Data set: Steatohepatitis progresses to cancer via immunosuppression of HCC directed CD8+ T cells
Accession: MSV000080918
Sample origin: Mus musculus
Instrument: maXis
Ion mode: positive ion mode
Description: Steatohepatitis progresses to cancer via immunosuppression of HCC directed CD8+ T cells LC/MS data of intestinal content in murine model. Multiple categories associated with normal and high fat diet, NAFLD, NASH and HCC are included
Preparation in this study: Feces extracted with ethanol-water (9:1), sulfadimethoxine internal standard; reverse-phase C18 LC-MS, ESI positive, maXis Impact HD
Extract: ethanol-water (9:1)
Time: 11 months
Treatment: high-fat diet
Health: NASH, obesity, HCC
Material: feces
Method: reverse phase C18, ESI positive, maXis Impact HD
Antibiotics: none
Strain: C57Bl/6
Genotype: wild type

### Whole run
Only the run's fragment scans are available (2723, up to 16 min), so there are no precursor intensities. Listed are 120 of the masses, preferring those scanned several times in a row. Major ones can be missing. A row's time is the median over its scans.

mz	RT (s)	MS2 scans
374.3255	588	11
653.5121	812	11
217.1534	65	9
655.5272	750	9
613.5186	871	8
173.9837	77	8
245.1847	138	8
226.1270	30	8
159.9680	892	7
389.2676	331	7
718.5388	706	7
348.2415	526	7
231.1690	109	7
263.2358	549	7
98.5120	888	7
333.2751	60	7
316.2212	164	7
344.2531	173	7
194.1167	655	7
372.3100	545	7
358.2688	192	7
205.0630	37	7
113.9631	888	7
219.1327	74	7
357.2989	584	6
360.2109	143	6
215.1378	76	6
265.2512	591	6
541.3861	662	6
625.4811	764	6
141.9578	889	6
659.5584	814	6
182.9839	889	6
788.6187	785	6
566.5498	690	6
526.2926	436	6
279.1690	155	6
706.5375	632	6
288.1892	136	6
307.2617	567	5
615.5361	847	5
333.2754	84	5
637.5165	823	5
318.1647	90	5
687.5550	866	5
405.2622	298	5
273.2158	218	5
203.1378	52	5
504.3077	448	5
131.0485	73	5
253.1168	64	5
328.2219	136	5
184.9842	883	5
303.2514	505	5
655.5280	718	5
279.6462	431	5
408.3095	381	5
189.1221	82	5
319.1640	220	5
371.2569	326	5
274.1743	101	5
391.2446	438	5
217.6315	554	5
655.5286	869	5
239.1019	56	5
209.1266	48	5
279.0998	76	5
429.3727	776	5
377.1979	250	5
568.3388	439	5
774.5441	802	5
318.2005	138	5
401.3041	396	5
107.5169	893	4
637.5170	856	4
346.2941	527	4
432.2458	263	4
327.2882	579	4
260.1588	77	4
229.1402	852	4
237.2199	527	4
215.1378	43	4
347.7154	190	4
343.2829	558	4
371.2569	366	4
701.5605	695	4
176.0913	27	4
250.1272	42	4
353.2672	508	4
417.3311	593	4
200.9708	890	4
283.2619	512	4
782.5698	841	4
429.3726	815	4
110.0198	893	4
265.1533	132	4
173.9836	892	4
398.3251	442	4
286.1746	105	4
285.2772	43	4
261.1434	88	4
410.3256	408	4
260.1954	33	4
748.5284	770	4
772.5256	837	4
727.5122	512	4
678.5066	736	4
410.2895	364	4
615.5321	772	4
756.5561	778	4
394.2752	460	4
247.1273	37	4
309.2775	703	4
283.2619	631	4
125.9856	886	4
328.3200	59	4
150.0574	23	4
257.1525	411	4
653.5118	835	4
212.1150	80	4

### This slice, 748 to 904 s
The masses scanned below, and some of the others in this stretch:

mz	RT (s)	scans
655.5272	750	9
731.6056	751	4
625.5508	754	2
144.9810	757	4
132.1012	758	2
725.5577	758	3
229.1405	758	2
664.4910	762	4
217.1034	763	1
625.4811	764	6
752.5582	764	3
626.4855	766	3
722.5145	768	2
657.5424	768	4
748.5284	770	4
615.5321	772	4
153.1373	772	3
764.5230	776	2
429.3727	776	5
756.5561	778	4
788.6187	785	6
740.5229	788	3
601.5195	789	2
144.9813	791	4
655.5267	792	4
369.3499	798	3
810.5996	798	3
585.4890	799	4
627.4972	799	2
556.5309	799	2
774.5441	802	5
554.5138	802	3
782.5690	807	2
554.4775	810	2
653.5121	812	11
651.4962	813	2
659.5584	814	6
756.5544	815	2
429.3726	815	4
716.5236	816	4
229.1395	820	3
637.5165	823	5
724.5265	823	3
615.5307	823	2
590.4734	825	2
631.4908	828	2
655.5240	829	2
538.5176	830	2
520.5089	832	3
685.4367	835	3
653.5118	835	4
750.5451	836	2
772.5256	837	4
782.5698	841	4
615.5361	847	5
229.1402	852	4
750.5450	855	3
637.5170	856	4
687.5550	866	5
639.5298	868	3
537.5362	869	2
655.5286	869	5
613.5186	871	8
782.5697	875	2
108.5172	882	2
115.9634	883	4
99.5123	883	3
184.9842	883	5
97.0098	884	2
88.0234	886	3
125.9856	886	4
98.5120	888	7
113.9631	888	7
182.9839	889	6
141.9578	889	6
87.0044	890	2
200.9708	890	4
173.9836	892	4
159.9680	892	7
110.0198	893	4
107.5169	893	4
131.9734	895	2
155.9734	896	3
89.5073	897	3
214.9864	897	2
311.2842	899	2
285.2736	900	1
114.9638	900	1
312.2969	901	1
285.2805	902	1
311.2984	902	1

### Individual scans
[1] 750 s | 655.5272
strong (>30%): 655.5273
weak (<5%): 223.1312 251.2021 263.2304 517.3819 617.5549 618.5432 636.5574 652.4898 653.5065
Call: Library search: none. No formula scored well.

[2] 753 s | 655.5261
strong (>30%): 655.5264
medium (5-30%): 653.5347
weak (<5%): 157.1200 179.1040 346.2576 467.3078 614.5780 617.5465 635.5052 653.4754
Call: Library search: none. No formula scored well.

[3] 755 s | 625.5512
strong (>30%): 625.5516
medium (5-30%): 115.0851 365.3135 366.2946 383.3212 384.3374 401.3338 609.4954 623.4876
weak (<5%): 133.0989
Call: Ion formula probably C37H73N2O5+. Class: Carboxylic acids and derivatives.
Candidates for C37H72N2O5 [M+H]+, with the chance of each:
- Ornithine-containing lipid, CC(C)CCCCCCCCCCCC(=O)OC(CCCCCCCCCCCC(C)C)CC(=O)NC(CCCN)C(=O)O: 0.22
- NAOrn 15:0/17:0, CCCCCCCCCCCCCCC(=O)OC(CCCCCCCC)CCCCCCCC(=O)NC(CCCN)C(=O)O: 0.04
- something else: 0.74
Peak assignments:
- 115.0851 C5H11N2O+
- 365.3135 C22H41N2O2+
- 401.3338 C22H45N2O4+
- 625.5516 precursor

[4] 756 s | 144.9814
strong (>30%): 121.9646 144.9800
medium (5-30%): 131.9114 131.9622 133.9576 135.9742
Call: Reads as inorganic or metal-containing ion.

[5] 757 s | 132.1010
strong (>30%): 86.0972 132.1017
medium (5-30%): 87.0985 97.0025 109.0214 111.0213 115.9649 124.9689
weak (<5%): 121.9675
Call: Tentatively Leucine, CC(C)CC(N)C(=O)O or a related isomer (C6H13NO2, [M+H]+). Class: Carboxylic acids and derivatives.
Peak assignments:
- 86.0972 C5H12N+ (loss of CH2O2)
- 132.1017 precursor

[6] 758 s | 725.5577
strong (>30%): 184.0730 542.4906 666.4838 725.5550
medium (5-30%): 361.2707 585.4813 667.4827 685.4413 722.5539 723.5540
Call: C41H78N2O6P+; most likely C41H77N2O6P as [M+H]+. No structure assigned.
Peak assignments:
- 184.0730 C5H15NO4P+
- 542.4906 C36H64NO2+
- 666.4838 C38H69NO6P+ (loss of C3H9N)
- 667.4827 C37H68N2O6P+ (loss of C4H10)
- 725.5550 precursor

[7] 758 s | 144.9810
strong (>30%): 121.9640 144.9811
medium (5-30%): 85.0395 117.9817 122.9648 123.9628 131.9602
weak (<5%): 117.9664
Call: Reads as inorganic or metal-containing ion.

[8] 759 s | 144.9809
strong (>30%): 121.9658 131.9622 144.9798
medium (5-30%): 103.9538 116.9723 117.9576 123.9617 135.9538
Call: Reads as inorganic or metal-containing ion.

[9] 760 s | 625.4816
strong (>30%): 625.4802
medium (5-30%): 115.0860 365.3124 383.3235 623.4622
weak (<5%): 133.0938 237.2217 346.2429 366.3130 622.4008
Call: Ion formula probably C38H66NaO5+. Another ion of the same compound would help confirm this.

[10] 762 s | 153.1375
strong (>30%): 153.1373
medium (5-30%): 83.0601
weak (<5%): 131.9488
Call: Ion formula probably C9H17N2+. This scan alone may not settle the call.
Peak assignments:
- 83.0601 C4H7N2+ (loss of C5H10)
- 153.1373 precursor

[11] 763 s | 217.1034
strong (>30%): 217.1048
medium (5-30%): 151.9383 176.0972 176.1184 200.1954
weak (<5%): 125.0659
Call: Reads as inorganic or metal-containing ion. This scan alone may not settle the call.

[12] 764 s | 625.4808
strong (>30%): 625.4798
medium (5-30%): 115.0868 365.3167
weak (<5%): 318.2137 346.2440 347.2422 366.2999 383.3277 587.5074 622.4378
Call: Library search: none. No formula scored well. Low-mass fragments fit 115.0868 C5H11N2O+.

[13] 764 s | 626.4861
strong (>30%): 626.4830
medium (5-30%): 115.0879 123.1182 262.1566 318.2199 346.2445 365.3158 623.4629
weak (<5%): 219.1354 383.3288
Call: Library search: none. No formula scored well.

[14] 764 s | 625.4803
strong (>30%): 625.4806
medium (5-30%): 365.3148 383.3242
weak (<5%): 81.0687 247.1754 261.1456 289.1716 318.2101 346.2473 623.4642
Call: Ion formula probably C38H66NaO5+. Another ion of the same compound would help confirm this.

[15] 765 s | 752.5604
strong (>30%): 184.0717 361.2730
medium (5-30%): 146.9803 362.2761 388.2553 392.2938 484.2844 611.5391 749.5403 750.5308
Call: Ion formula probably C43H79NO7P+. Class: Glycerophospholipids.
Peak assignments:
- 184.0717 C5H15NO4P+
- 361.2730 C23H37O3+
- 484.2844 C25H43NO6P+
- 611.5391 C41H71O3+

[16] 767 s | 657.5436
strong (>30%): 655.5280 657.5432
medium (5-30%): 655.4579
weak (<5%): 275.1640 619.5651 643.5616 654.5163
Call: Ion formula probably C40H74NaO5+. This scan alone may not settle the call.

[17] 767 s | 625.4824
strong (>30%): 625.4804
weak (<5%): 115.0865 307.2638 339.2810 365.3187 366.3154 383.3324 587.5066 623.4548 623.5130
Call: Ion formula probably C38H66NaO5+. Another ion of the same compound would help confirm this.

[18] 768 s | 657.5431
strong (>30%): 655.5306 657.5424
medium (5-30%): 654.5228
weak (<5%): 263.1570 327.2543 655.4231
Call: Ion formula probably C40H74NaO5+. This scan alone may not settle the call.

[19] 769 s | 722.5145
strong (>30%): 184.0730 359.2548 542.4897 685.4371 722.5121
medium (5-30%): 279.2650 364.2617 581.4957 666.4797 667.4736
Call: Composition C41H73NO7P+; not identified further. Class: Glycerophospholipids. This scan alone may not settle the call.
Peak assignments:
- 184.0730 C5H15NO4P+
- 279.2650 C19H35O+
- 359.2548 C23H35O3+
- 542.4897 C36H64NO2+
- 666.4797 C38H69NO6P+ (loss of C3H4O)
- 722.5121 precursor

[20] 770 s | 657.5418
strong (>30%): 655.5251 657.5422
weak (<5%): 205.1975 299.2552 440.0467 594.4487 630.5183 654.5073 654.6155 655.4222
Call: Ion formula probably C40H74NaO5+. This scan alone may not settle the call.

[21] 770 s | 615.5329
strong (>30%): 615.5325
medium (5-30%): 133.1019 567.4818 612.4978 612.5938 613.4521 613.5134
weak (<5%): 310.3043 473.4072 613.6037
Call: Ion formula probably C40H71O4+. This scan alone may not settle the call.

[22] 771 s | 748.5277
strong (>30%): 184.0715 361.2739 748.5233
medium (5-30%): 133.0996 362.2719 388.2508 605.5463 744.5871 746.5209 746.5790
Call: Ion formula probably C43H75NO7P+. Class: Glycerophospholipids.
Peak assignments:
- 133.0996 C10H13+
- 184.0715 C5H15NO4P+
- 361.2739 C23H37O3+
- 605.5463 C39H73O4+

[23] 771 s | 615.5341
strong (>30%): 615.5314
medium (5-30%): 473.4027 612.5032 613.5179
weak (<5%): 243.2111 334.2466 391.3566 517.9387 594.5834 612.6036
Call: Ion formula probably C40H71O4+.

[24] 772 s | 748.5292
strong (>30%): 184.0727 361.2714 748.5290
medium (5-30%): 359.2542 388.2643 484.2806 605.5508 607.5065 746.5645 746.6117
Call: Ion formula probably C43H75NO7P+. Class: Glycerophospholipids.
Peak assignments:
- 184.0727 C5H15NO4P+
- 359.2542 C23H35O3+
- 361.2714 C23H37O3+
- 484.2806 C25H43NO6P+
- 605.5508 C39H73O4+
- 607.5065 C41H67O3+
- 748.5290 precursor

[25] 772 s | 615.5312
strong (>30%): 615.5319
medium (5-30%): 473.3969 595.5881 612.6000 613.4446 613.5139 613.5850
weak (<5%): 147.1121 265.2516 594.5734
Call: Ion formula probably C40H71O4+. This scan alone may not settle the call.

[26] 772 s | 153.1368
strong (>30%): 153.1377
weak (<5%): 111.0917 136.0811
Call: Ion formula probably C9H17N2+. This scan alone may not settle the call.
Peak assignments:
- 111.0917 C6H11N2+ (loss of C3H6)
- 153.1377 precursor

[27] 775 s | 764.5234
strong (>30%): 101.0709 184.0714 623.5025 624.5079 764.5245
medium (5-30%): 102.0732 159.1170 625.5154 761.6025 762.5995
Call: Composition C43H75NO8P+; not identified further. Class: Glycerophospholipids.
Peak assignments:
- 159.1170 C12H15+
- 184.0714 C5H15NO4P+
- 623.5025 C41H67O4+
- 624.5079 C37H71NO4P+
- 625.5154 C41H69O4+
- 764.5245 precursor

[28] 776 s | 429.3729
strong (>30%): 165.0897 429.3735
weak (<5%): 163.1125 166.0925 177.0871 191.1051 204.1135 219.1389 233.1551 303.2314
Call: Ion formula probably C29H49O2+.
Peak assignments:
- 165.0897 C10H13O2+
- 191.1051 C12H15O2+
- 219.1389 C14H19O2+
- 303.2314 C20H31O2+
- 429.3735 precursor

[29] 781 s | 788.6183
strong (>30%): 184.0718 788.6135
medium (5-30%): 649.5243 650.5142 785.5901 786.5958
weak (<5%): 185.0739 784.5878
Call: C44H87NO8P+; most likely C44H86NO8P as [M+H]+. No structure assigned. Class: Glycerophospholipids.
Peak assignments:
- 184.0718 C5H15NO4P+
- 650.5142 C35H73NO7P+
- 788.6135 precursor

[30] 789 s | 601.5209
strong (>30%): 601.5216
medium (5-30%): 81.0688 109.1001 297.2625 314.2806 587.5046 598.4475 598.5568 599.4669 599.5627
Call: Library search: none. No formula scored well.

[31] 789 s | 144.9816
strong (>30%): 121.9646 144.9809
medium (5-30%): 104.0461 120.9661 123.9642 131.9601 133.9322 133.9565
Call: Reads as inorganic or metal-containing ion.

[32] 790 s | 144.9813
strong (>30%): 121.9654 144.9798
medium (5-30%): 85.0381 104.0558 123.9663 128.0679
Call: Ion formula probably C2H7ClO3P+. This scan alone may not settle the call. Some main peaks are unassigned, so the spectrum may be mixed.

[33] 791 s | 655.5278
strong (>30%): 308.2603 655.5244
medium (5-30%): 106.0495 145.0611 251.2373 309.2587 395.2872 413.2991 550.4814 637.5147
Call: Composition C37H71N2O7+; not identified further. This scan alone may not settle the call.
Peak assignments:
- 106.0495 C3H8NO3+
- 145.0611 C5H9N2O3+
- 251.2373 C17H31O+
- 309.2587 C23H33+
- 395.2872 C22H39N2O4+
- 413.2991 C22H41N2O5+
- 550.4814 C34H64NO4+
- 637.5147 C37H69N2O6+ (loss of H2O)
- 655.5244 precursor

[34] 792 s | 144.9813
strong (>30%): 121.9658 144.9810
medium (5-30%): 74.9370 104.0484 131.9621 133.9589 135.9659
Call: Reads as inorganic or metal-containing ion.

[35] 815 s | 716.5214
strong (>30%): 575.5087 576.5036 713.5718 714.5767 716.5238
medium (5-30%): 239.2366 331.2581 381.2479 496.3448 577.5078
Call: Composition C39H75NO8P+; not identified further.

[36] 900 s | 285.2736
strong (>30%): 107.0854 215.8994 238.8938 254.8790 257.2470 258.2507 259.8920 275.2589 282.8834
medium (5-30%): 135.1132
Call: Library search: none. No formula scored well.

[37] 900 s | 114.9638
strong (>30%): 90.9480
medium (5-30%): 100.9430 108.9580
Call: Reads as inorganic or metal-containing ion.

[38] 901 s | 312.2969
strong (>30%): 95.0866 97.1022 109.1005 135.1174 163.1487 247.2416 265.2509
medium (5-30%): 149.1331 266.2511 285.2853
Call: Probably FA 18:1 ethyl ester, C20H38O2, as [M+H]+. The selected precursor is its M+1 isotope peak.

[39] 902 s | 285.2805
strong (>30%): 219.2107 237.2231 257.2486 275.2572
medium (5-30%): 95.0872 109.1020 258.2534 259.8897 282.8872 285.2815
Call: Tentatively ethyl hexadecanoate, CCCCCCCCCCCCCCCC(=O)OCC or a related isomer (C18H36O2, [M+H]+). This scan alone may not settle the call.
Peak assignments:
- 109.1020 C8H13+
- 219.2107 C16H27+
- 257.2486 C16H33O2+ (loss of C2H4)

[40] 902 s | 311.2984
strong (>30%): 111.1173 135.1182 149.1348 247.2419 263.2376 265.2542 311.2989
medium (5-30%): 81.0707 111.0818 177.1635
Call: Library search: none. No formula scored well. Low-mass fragments fit 111.1173 C8H15+, 81.0707 C6H9+.

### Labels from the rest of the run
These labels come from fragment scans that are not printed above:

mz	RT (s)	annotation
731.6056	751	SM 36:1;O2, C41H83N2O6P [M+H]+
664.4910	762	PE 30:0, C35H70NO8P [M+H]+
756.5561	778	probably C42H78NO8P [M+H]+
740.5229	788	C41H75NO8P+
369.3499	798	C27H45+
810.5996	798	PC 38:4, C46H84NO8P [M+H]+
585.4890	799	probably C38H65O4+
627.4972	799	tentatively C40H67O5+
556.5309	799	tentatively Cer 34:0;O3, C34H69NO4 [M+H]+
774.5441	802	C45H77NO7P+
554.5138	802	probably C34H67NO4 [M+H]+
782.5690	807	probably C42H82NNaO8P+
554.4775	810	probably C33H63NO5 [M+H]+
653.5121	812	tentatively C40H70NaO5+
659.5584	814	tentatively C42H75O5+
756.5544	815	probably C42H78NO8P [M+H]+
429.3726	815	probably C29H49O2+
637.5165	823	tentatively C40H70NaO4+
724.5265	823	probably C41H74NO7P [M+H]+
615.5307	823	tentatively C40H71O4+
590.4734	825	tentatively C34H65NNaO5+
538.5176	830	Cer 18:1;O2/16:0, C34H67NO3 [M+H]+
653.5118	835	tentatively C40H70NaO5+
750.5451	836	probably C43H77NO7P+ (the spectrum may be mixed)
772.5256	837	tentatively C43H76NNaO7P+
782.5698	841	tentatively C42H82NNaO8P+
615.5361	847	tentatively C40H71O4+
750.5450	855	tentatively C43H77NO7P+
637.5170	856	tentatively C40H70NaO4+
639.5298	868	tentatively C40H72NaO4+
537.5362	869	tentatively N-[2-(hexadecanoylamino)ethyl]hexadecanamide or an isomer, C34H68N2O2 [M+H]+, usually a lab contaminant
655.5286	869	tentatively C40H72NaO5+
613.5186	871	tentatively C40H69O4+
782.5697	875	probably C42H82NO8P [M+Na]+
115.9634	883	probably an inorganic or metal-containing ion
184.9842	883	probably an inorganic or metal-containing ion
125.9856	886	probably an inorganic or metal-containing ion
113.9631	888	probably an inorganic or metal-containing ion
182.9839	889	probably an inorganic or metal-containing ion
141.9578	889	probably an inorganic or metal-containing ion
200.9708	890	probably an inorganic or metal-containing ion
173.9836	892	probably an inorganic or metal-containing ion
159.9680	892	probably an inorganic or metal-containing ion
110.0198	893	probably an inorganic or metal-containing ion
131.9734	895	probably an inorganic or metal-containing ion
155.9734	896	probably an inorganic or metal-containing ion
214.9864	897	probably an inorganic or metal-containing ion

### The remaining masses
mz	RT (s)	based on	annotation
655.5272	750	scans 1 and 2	unlabelled
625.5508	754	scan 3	tentatively C37H73N2O5+
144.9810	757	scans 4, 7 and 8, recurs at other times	probably an inorganic or metal-containing ion (perhaps background, or a peak's tail)
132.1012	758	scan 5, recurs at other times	tentatively Leucine or an isomer, C6H13NO2 [M+H]+ (perhaps background, or a peak's tail)
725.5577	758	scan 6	probably C41H77N2O6P [M+H]+
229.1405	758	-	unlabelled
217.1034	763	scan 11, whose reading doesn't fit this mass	unlabelled
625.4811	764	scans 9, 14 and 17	tentatively C38H66NaO5+
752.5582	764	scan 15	tentatively C43H79NO7P+
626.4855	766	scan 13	unlabelled
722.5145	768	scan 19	probably C41H73NO7P+
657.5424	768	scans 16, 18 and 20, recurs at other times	tentatively C40H74NaO5+ (perhaps background, or a peak's tail)
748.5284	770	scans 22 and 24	tentatively C43H75NO7P+
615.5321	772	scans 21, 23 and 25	tentatively C40H71O4+
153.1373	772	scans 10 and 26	tentatively C9H17N2+
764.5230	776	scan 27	C43H75NO8P+
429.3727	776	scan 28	tentatively C29H49O2+
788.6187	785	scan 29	probably C44H86NO8P [M+H]+
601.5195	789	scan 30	unlabelled
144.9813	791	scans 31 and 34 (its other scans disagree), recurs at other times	probably an inorganic or metal-containing ion (perhaps background, or a peak's tail)
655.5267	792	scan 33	probably C37H71N2O7+
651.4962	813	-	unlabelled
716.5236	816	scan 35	probably C39H75NO8P+
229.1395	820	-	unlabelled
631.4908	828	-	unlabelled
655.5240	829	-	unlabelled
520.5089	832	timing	probably [M+H-H2O]+ of the molecule that gives 538.5176 (Cer 18:1;O2/16:0)
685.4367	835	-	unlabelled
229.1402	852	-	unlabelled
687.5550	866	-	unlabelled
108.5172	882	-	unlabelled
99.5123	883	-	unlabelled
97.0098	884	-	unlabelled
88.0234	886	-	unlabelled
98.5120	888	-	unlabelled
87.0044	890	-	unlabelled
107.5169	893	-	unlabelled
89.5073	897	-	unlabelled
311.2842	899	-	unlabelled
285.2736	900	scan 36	unlabelled
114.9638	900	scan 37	probably an inorganic or metal-containing ion
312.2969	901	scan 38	perhaps an isotope peak of C20H39O2+
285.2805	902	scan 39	tentatively ethyl hexadecanoate or an isomer, C18H36O2 [M+H]+
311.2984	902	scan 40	unlabelled

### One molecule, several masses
- At 830 s, 2 masses probably come from one molecule, Cer 18:1;O2/16:0 (C34H67NO3): 538.5176 [M+H]+ and 520.5089 [M+H-H2O]+.